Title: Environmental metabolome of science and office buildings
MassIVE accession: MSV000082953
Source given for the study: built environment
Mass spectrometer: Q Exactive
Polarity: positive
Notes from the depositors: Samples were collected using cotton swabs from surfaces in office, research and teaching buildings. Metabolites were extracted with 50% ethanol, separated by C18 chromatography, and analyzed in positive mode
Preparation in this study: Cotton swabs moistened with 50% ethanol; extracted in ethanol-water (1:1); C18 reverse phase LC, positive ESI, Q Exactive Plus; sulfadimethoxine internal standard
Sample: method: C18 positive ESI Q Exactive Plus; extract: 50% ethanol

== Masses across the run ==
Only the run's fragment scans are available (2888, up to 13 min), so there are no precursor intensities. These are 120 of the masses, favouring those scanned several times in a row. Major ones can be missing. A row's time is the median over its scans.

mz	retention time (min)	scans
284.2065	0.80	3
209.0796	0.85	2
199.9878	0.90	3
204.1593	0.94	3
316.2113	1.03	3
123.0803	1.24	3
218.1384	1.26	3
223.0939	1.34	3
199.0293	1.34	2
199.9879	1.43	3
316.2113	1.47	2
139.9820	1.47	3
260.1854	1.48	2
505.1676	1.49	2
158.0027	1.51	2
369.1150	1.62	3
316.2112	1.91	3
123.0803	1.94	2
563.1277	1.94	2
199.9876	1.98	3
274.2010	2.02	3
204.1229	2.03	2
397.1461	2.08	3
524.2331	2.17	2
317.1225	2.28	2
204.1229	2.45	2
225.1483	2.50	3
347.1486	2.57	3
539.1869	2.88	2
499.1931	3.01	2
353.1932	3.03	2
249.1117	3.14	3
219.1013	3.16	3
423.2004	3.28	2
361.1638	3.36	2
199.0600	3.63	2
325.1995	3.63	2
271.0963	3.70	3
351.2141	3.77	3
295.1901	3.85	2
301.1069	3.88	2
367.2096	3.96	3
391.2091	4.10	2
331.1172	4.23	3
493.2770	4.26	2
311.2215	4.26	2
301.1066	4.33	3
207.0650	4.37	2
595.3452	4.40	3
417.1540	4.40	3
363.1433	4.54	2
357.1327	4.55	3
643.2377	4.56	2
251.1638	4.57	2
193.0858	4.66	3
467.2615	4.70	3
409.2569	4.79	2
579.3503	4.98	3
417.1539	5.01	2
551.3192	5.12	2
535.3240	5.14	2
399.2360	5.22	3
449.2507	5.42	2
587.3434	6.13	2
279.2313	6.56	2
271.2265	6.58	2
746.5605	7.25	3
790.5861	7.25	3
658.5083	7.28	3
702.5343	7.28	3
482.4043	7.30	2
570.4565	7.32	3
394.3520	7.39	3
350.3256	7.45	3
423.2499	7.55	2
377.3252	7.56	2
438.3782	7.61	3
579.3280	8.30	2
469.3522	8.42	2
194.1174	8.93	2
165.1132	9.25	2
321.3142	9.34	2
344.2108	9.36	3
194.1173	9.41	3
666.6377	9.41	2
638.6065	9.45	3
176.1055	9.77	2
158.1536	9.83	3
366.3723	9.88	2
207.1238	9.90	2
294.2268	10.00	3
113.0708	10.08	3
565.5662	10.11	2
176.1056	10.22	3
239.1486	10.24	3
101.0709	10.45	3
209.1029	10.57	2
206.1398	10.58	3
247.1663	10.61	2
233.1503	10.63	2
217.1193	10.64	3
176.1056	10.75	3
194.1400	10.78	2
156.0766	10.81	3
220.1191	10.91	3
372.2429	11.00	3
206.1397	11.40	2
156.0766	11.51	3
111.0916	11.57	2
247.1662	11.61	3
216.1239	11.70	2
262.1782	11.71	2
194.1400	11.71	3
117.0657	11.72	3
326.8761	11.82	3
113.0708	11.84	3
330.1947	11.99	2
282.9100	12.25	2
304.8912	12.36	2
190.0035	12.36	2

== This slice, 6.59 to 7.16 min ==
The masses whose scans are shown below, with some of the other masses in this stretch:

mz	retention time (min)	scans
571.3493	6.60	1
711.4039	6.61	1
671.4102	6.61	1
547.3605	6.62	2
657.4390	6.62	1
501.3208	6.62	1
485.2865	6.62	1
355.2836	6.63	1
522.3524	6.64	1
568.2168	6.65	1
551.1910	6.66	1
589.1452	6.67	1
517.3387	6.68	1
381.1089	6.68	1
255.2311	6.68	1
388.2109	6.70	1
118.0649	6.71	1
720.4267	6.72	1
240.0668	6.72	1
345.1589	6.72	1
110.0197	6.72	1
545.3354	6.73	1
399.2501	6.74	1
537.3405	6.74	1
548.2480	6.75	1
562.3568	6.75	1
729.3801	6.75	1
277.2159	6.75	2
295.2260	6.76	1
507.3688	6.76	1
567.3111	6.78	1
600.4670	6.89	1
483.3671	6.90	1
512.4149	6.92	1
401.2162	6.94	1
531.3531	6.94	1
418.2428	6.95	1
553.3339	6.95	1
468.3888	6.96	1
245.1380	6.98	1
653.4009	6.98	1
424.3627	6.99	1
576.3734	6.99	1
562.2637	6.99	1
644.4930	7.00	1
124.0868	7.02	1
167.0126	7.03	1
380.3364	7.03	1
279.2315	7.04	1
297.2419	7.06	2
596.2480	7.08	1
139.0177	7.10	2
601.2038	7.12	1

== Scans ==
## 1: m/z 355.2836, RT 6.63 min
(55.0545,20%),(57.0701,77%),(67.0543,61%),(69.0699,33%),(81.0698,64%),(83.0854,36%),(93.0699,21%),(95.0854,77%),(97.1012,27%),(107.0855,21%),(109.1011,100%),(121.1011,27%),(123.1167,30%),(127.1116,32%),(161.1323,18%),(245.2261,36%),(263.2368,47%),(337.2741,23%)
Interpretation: Ion formula C21H39O4+; adduct and structure open.
Peak formulas, by exact mass:
  337.2741 C21H37O3+ (loss of H2O)
  263.2368 C18H31O+ (loss of C3H8O3)
  245.2261 C18H29+
  161.1323 C12H17+
  127.1116 C8H15O+
  123.1167 C9H15+
  121.1011 C9H13+
  109.1011 C8H13+
  107.0855 C8H11+
  97.1012 C7H13+
  95.0854 C7H11+
  93.0699 C7H9+
  83.0854 C6H11+
  81.0698 C6H9+
  69.0699 C5H9+
  67.0543 C5H7+
  57.0701 C4H9+
  55.0545 C4H7+

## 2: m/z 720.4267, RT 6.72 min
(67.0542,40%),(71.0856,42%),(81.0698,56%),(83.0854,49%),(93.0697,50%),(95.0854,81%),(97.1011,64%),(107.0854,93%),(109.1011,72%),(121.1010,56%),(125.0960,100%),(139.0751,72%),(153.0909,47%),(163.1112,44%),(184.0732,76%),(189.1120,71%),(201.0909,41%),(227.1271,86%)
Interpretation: By mass alone: 163.1112 C11H15O+, 153.0909 C9H13O2+, 125.0960 C8H13O+, 121.1010 C9H13+, 109.1011 C8H13+, 107.0854 C8H11+, 97.1011 C7H13+, 95.0854 C7H11+, 93.0697 C7H9+, 83.0854 C6H11+, 81.0698 C6H9+, 71.0856 C5H11+, 67.0542 C5H7+. Candidate ion formulas, none certain: C37H63NNaO11+, score 0.12. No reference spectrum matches.

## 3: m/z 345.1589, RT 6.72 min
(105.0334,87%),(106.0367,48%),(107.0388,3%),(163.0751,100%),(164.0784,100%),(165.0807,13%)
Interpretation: Candidate ion formulas, none certain: C14H25N4O4S+, score 0.50. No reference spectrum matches.

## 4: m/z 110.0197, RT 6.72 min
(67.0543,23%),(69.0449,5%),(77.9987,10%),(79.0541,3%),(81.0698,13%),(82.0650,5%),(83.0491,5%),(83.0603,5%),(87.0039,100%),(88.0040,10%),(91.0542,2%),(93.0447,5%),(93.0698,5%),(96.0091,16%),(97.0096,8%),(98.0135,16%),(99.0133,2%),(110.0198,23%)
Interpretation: Formula: undetermined. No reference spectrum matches.

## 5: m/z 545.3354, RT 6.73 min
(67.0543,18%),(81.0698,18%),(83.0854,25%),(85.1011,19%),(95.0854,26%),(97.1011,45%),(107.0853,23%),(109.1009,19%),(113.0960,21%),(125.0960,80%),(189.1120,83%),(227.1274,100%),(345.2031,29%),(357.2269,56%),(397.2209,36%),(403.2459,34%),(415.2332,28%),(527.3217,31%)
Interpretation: By mass alone: 125.0960 C8H13O+, 113.0960 C7H13O+, 109.1009 C8H13+, 107.0853 C8H11+, 97.1011 C7H13+, 95.0854 C7H11+, 85.1011 C6H13+, 83.0854 C6H11+, 81.0698 C6H9+, 67.0543 C5H7+. Formula: undetermined. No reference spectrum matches.

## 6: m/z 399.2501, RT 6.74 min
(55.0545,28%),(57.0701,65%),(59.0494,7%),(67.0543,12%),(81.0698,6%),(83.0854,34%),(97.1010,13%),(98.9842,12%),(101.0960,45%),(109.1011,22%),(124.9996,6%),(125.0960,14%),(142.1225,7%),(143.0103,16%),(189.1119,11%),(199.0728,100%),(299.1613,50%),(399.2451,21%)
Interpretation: [M+H]+ of C18H39O7P, probably Tri(butoxyethyl)phosphate, CCCCOCCOP(=O)(OCCOCCCC)OCCOCCCC.
Peak formulas, by exact mass:
  299.1613 C12H28O6P+
  199.0728 C6H16O5P+
  189.1119 C9H17O4+
  143.0103 C2H8O5P+
  125.0960 C8H13O+
  124.9996 C2H6O4P+
  109.1011 C8H13+
  101.0960 C6H13O+
  98.9842 H4O4P+
  97.1010 C7H13+
  83.0854 C6H11+
  81.0698 C6H9+
  67.0543 C5H7+
  59.0494 C3H7O+
  57.0701 C4H9+
  55.0545 C4H7+
Chance of each structure for C18H39O7P [M+H]+:
  Tri(butoxyethyl)phosphate, CCCCOCCOP(=O)(OCCOCCCC)OCCOCCCC, p=0.77
  none of these, p=0.23

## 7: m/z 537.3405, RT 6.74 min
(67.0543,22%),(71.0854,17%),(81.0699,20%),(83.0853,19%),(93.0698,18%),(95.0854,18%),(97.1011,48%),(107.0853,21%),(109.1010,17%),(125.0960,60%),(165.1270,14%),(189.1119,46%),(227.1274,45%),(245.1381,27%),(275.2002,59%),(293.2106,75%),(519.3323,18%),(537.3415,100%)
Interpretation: Best ion formula, uncertain: C28H50NaO8+. Another ion of the same compound would help confirm this.
Peak formulas, by exact mass:
  537.3415 C28H50NaO8+ precursor
  293.2106 C18H29O3+
  275.2002 C18H27O2+
  245.1381 C12H21O5+
  227.1274 C12H19O4+
  189.1119 C9H17O4+
  165.1270 C11H17O+
  125.0960 C8H13O+
  109.1010 C8H13+
  107.0853 C8H11+
  97.1011 C7H13+
  95.0854 C7H11+
  93.0698 C7H9+
  83.0853 C6H11+
  81.0699 C6H9+
  71.0854 C5H11+
  67.0543 C5H7+

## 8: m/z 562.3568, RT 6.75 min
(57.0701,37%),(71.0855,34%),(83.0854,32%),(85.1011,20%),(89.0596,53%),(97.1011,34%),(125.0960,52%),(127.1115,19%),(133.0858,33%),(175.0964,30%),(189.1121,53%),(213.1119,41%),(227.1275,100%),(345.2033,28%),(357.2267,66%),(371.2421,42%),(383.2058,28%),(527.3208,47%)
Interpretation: Best ion formula, uncertain: C28H52NO10+.
Peak formulas, by exact mass:
  527.3208 C28H47O9+ (loss of H2O + NH3)
  371.2421 C20H35O6+
  357.2267 C19H33O6+
  227.1275 C12H19O4+
  213.1119 C11H17O4+
  189.1121 C9H17O4+
  175.0964 C8H15O4+
  133.0858 C6H13O3+
  127.1115 C8H15O+
  125.0960 C8H13O+
  97.1011 C7H13+
  89.0596 C4H9O2+
  85.1011 C6H13+
  83.0854 C6H11+
  71.0855 C5H11+
  57.0701 C4H9+

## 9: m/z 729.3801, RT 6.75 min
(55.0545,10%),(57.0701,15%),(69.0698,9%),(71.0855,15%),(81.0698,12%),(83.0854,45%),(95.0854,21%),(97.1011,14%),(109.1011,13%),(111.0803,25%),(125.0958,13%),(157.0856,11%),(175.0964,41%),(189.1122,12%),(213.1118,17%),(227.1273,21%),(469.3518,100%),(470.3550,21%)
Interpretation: By mass alone: 157.0856 C8H13O3+, 125.0958 C8H13O+, 111.0803 C7H11O+, 109.1011 C8H13+, 97.1011 C7H13+, 95.0854 C7H11+, 83.0854 C6H11+, 81.0698 C6H9+, 71.0855 C5H11+, 69.0698 C5H9+, 57.0701 C4H9+, 55.0545 C4H7+. Candidate ion formulas, none certain: C35H57N2O14+, score 0.27. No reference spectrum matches.

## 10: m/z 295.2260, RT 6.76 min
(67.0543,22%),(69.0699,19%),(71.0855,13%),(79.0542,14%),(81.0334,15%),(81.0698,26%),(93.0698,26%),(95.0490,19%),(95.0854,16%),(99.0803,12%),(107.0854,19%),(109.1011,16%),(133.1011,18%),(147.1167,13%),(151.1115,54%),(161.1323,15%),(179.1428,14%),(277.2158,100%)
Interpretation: Ion C18H31O3+, likely [M+H]+ of C18H30O3; structure open.
Peak formulas, by exact mass:
  277.2158 C18H29O2+ (loss of H2O)
  179.1428 C12H19O+
  161.1323 C12H17+
  151.1115 C10H15O+
  147.1167 C11H15+
  133.1011 C10H13+
  109.1011 C8H13+
  107.0854 C8H11+
  99.0803 C6H11O+
  95.0854 C7H11+
  95.0490 C6H7O+
  93.0698 C7H9+
  81.0698 C6H9+
  81.0334 C5H5O+
  79.0542 C6H7+
  71.0855 C5H11+
  69.0699 C5H9+
  67.0543 C5H7+

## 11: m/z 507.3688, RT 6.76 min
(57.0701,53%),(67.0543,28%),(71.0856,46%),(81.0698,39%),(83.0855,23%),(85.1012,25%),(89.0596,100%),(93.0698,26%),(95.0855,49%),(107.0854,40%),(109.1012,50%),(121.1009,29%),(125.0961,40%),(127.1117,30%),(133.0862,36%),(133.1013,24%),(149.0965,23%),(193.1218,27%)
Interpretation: Best ion formula, uncertain: C30H51O6+. A better scan would help confirm this.
Peak formulas, by exact mass:
  193.1218 C12H17O2+
  149.0965 C10H13O+
  133.1013 C10H13+
  127.1117 C8H15O+
  125.0961 C8H13O+
  121.1009 C9H13+
  109.1012 C8H13+
  107.0854 C8H11+
  95.0855 C7H11+
  93.0698 C7H9+
  85.1012 C6H13+
  83.0855 C6H11+
  81.0698 C6H9+
  71.0856 C5H11+
  67.0543 C5H7+
  57.0701 C4H9+

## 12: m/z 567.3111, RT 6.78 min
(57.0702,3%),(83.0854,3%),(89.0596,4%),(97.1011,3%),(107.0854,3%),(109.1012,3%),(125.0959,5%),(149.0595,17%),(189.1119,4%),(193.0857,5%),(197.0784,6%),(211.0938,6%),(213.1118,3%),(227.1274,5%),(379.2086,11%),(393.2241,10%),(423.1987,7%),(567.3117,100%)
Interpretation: Best ion formula, uncertain: C28H48NaO10+.
Peak formulas, by exact mass:
  567.3117 C28H48NaO10+ precursor
  423.1987 C20H32NaO8+
  393.2241 C20H34NaO6+
  379.2086 C19H32NaO6+
  227.1274 C12H19O4+
  213.1118 C11H17O4+
  211.0938 C9H16NaO4+
  197.0784 C8H14NaO4+
  193.0857 C11H13O3+
  189.1119 C9H17O4+
  149.0595 C9H9O2+
  125.0959 C8H13O+
  109.1012 C8H13+
  107.0854 C8H11+
  97.1011 C7H13+
  89.0596 C4H9O2+
  83.0854 C6H11+
  57.0702 C4H9+

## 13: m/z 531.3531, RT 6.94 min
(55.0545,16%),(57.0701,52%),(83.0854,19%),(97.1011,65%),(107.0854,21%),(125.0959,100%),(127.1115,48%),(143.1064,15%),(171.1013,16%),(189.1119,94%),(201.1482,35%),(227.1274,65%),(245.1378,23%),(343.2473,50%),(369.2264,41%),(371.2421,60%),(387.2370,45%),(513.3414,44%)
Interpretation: Best ion formula, uncertain: C28H51O9+.
Peak formulas, by exact mass:
  513.3414 C28H49O8+ (loss of H2O)
  387.2370 C20H35O7+
  371.2421 C20H35O6+
  369.2264 C20H33O6+
  343.2473 C19H35O5+
  245.1378 C12H21O5+
  227.1274 C12H19O4+
  201.1482 C11H21O3+
  189.1119 C9H17O4+
  171.1013 C9H15O3+
  143.1064 C8H15O2+
  127.1115 C8H15O+
  125.0959 C8H13O+
  107.0854 C8H11+
  97.1011 C7H13+
  83.0854 C6H11+
  57.0701 C4H9+
  55.0545 C4H7+

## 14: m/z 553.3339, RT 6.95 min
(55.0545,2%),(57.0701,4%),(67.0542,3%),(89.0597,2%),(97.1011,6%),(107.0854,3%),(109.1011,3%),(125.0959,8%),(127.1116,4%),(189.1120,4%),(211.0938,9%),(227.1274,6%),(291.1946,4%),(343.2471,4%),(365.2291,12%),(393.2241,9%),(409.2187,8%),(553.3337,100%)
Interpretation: Best ion formula, uncertain: C28H50NaO9+.
Peak formulas, by exact mass:
  553.3337 C28H50NaO9+ precursor
  409.2187 C20H34NaO7+
  393.2241 C20H34NaO6+
  365.2291 C19H34NaO5+
  343.2471 C19H35O5+
  291.1946 C18H27O3+
  227.1274 C12H19O4+
  211.0938 C9H16NaO4+
  189.1120 C9H17O4+
  127.1116 C8H15O+
  125.0959 C8H13O+
  109.1011 C8H13+
  107.0854 C8H11+
  97.1011 C7H13+
  89.0597 C4H9O2+
  67.0542 C5H7+
  57.0701 C4H9+
  55.0545 C4H7+

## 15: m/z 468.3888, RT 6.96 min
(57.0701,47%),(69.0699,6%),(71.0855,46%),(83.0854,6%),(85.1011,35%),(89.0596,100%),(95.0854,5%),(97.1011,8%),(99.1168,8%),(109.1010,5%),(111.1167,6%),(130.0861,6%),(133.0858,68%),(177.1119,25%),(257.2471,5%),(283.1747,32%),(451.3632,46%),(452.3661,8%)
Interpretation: Tentatively Hexaethylene glycol monododecyl ether, CCCCCCCCCCCCOCCOCCOCCOCCOCCOCCO or a related isomer (C24H50O7, [M+NH4]+).
Peak formulas, by exact mass:
  451.3632 C24H51O7+ (loss of NH3)
  283.1747 C12H27O7+
  257.2471 C16H33O2+
  111.1167 C8H15+
  109.1010 C8H13+
  99.1168 C7H15+
  97.1011 C7H13+
  95.0854 C7H11+
  85.1011 C6H13+
  83.0854 C6H11+
  71.0855 C5H11+
  69.0699 C5H9+
  57.0701 C4H9+

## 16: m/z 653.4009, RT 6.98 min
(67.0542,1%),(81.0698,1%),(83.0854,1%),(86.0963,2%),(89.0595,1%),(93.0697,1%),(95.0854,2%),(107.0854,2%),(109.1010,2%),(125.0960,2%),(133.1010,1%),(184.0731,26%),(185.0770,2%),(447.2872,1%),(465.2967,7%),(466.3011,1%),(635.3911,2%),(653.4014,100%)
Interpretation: Candidate ion formulas, none certain: C34H57N2O10+, score 0.69. Under C34H57N2O10+: assigned ions: 635.3911 C34H55N2O9+, 465.2967 C25H41N2O6+, 125.0960 C8H13O+, 109.1010 C8H13+, 107.0854 C8H11+, 95.0854 C7H11+, 93.0697 C7H9+, 86.0963 C5H12N+, 83.0854 C6H11+, 81.0698 C6H9+. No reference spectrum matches.

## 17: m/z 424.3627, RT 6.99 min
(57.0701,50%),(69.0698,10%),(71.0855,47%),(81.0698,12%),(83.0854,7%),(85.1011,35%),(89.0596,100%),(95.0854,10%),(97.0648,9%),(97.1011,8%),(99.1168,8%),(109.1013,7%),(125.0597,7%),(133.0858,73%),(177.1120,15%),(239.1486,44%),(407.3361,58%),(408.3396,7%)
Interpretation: Tentatively Laureth-5, CCCCCCCCCCCCOCCOCCOCCOCCOCCO or a related isomer (C22H46O6, [M+NH4]+).
Peak formulas, by exact mass:
  407.3361 C22H47O6+ (loss of NH3)
  239.1486 C10H23O6+
  125.0597 C7H9O2+
  109.1013 C8H13+
  99.1168 C7H15+
  97.1011 C7H13+
  97.0648 C6H9O+
  95.0854 C7H11+
  85.1011 C6H13+
  83.0854 C6H11+
  81.0698 C6H9+
  71.0855 C5H11+
  69.0698 C5H9+
  57.0701 C4H9+

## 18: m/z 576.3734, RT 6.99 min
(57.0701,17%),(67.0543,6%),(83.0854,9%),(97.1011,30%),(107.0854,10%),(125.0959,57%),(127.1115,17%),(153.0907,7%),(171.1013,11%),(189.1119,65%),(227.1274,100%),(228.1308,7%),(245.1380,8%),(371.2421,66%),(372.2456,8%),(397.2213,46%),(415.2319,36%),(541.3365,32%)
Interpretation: Best ion formula, uncertain: C29H54NO10+.
Peak formulas, by exact mass:
  541.3365 C29H49O9+ (loss of H2O + NH3)
  415.2319 C21H35O8+
  371.2421 C20H35O6+
  245.1380 C12H21O5+
  227.1274 C12H19O4+
  189.1119 C9H17O4+
  171.1013 C9H15O3+
  153.0907 C9H13O2+
  127.1115 C8H15O+
  125.0959 C8H13O+
  107.0854 C8H11+
  97.1011 C7H13+
  83.0854 C6H11+
  67.0543 C5H7+
  57.0701 C4H9+

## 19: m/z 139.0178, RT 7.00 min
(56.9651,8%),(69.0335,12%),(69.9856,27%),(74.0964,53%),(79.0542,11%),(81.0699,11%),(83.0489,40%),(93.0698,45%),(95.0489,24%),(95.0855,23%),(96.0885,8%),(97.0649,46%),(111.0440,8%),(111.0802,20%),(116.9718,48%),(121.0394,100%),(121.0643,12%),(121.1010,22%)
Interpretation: Formula: undetermined. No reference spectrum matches.

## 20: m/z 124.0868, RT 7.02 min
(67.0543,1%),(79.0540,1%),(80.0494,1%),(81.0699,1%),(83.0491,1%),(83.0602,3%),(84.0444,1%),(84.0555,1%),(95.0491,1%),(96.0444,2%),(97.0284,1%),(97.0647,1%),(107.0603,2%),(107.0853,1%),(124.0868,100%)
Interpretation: Ion formula C6H10N3+; adduct and structure open.

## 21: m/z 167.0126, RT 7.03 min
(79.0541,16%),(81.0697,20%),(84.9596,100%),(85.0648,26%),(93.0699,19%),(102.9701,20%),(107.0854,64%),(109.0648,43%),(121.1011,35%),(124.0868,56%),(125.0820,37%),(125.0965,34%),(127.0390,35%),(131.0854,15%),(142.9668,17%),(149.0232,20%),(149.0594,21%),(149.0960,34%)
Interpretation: Probably not a sample metabolite as such: calcium adduct ion, CaC5H7N2O2+. A better scan would help confirm this.

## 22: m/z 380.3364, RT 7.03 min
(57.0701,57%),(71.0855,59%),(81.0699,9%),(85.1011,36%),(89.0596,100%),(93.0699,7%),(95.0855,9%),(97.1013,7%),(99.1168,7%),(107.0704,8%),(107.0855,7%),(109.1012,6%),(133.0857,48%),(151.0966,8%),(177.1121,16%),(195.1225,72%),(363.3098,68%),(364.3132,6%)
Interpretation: [M+NH4]+ of C20H42O5; probably 3,6,9,12-Tetraoxatetracosan-1-ol, CCCCCCCCCCCCOCCOCCOCCOCCO or a near isomer. Class: Organooxygen compounds.
Peak formulas, by exact mass:
  363.3098 C20H43O5+ (loss of NH3)
  195.1225 C8H19O5+
  151.0966 C6H15O4+
  109.1012 C8H13+
  107.0855 C8H11+
  107.0704 C4H11O3+
  99.1168 C7H15+
  97.1013 C7H13+
  95.0855 C7H11+
  93.0699 C7H9+
  85.1011 C6H13+
  81.0699 C6H9+
  71.0855 C5H11+
  57.0701 C4H9+

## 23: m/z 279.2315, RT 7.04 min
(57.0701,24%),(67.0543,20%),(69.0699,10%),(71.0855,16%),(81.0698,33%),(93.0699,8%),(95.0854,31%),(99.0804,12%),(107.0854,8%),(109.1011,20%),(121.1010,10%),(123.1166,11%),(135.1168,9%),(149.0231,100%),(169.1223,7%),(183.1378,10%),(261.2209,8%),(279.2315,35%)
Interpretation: Ion formula C18H31O2+; adduct and structure open. Class: Fatty Acyls.
Peak formulas, by exact mass:
  279.2315 C18H31O2+ precursor
  261.2209 C18H29O+ (loss of H2O)
  183.1378 C11H19O2+ (loss of C7H12)
  169.1223 C10H17O2+
  135.1168 C10H15+
  123.1166 C9H15+
  121.1010 C9H13+
  109.1011 C8H13+
  107.0854 C8H11+
  99.0804 C6H11O+
  95.0854 C7H11+
  93.0699 C7H9+
  81.0698 C6H9+
  71.0855 C5H11+
  69.0699 C5H9+
  67.0543 C5H7+
  57.0701 C4H9+

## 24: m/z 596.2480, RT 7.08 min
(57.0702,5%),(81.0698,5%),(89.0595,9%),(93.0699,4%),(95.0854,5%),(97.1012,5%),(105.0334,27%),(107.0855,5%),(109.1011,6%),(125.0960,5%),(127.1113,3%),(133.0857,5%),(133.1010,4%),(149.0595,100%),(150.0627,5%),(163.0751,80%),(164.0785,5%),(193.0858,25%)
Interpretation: Ion C32H38NO10+, likely [M+NH4]+ of C32H34O10; structure open.
Peak formulas, by exact mass:
  193.0858 C11H13O3+
  163.0751 C10H11O2+
  149.0595 C9H9O2+
  133.0857 C6H13O3+
  125.0960 C8H13O+
  109.1011 C8H13+
  107.0855 C8H11+
  105.0334 C7H5O+
  97.1012 C7H13+
  95.0854 C7H11+
  89.0595 C4H9O2+
  81.0698 C6H9+
  57.0702 C4H9+

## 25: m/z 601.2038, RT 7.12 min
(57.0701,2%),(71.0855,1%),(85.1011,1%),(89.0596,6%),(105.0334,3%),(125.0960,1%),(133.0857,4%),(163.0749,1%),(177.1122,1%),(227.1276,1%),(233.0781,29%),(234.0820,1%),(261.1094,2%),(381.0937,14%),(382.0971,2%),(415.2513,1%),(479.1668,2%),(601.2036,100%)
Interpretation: Appears at about the same time as scan 24, and the two masses fit one molecule, C32H34O10, as [M+NH4]+ there and [M+Na]+ here. So this ion is probably C32H34NaO10+.
Peak formulas, by exact mass:
  601.2036 C32H34NaO10+ precursor
  479.1668 C25H28NaO8+
  381.0937 C19H18NaO7+
  261.1094 C13H18NaO4+
  233.0781 C11H14NaO4+
  177.1122 C8H17O4+
  163.0749 C10H11O2+
  133.0857 C6H13O3+
  105.0334 C7H5O+
  89.0596 C4H9O2+
  71.0855 C5H11+
  57.0701 C4H9+

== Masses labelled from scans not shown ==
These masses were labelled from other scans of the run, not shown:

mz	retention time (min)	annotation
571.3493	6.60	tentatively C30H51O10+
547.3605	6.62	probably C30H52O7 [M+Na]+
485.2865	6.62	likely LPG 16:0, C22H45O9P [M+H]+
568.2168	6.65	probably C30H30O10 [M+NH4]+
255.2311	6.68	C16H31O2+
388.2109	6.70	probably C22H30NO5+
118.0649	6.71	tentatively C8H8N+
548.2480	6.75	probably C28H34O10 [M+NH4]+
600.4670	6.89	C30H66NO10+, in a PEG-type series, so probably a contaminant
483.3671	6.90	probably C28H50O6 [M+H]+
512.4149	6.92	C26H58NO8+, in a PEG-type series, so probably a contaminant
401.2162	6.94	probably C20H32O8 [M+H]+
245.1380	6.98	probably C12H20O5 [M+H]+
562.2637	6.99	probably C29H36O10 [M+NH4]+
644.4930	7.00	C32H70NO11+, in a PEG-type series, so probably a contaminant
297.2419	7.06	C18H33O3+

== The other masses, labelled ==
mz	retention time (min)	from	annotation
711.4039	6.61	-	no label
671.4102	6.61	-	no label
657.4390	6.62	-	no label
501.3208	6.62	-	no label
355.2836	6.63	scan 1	C21H39O4+
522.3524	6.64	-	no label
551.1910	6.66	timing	probably [M+H]+ of the molecule that gives 568.2168 (C30H30O10)
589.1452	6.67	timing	probably [M+K]+ of the molecule that gives 568.2168 (C30H30O10)
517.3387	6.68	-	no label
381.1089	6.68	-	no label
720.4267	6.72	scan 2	no label
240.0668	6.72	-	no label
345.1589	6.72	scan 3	no label
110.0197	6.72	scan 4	no label
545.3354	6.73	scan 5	no label
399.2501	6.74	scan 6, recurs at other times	likely Tri(butoxyethyl)phosphate, C18H39O7P [M+H]+, usually a lab contaminant (perhaps background, or a peak's tail)
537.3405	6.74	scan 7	tentatively C28H50NaO8+
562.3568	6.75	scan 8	tentatively C28H52NO10+
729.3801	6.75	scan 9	no label
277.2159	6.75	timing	probably [M+H-H2O]+ of the molecule that gives 295.2260 (C18H30O3)
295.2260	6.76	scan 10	probably C18H30O3 [M+H]+
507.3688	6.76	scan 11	tentatively C30H51O6+
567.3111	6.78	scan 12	tentatively C28H48NaO10+
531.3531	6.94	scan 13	tentatively C28H51O9+
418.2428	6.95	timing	probably [M+NH4]+ of the molecule that gives 401.2162 (C20H32O8)
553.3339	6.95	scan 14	tentatively C28H50NaO9+
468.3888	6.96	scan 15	tentatively Hexaethylene glycol monododecyl ether or an isomer, C24H50O7 [M+NH4]+, usually a lab contaminant
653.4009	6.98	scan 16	no label
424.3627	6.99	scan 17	tentatively Laureth-5 or an isomer, C22H46O6 [M+NH4]+, usually a lab contaminant
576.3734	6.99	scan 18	tentatively C29H54NO10+
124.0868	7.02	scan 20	probably C6H10N3+
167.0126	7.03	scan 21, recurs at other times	probably a calcium adduct ion (perhaps background, or a peak's tail)
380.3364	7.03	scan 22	likely 3,6,9,12-Tetraoxatetracosan-1-ol or an isomer, C20H42O5 [M+NH4]+, usually a lab contaminant
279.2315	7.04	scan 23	C18H31O2+
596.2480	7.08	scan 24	probably C32H34O10 [M+NH4]+
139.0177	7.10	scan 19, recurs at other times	no label (perhaps background, or a peak's tail)
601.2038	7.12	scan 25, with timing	probably [M+Na]+ of the molecule that gives 596.2480 (C32H34O10)

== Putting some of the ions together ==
- At 6.65 min, 3 masses probably come from one molecule, C30H30O10: 568.2168 [M+NH4]+, 551.1910 [M+H]+ and 589.1452 [M+K]+.
- At 6.76 min, 2 masses probably come from one molecule, C18H30O3: 295.2260 [M+H]+ and 277.2159 [M+H-H2O]+.
- At 6.94 min, 2 masses probably come from one molecule, C20H32O8: 401.2162 [M+H]+ and 418.2428 [M+NH4]+.
- At 7.08 min, 2 masses probably come from one molecule, C32H34O10: 596.2480 [M+NH4]+ and 601.2038 [M+Na]+.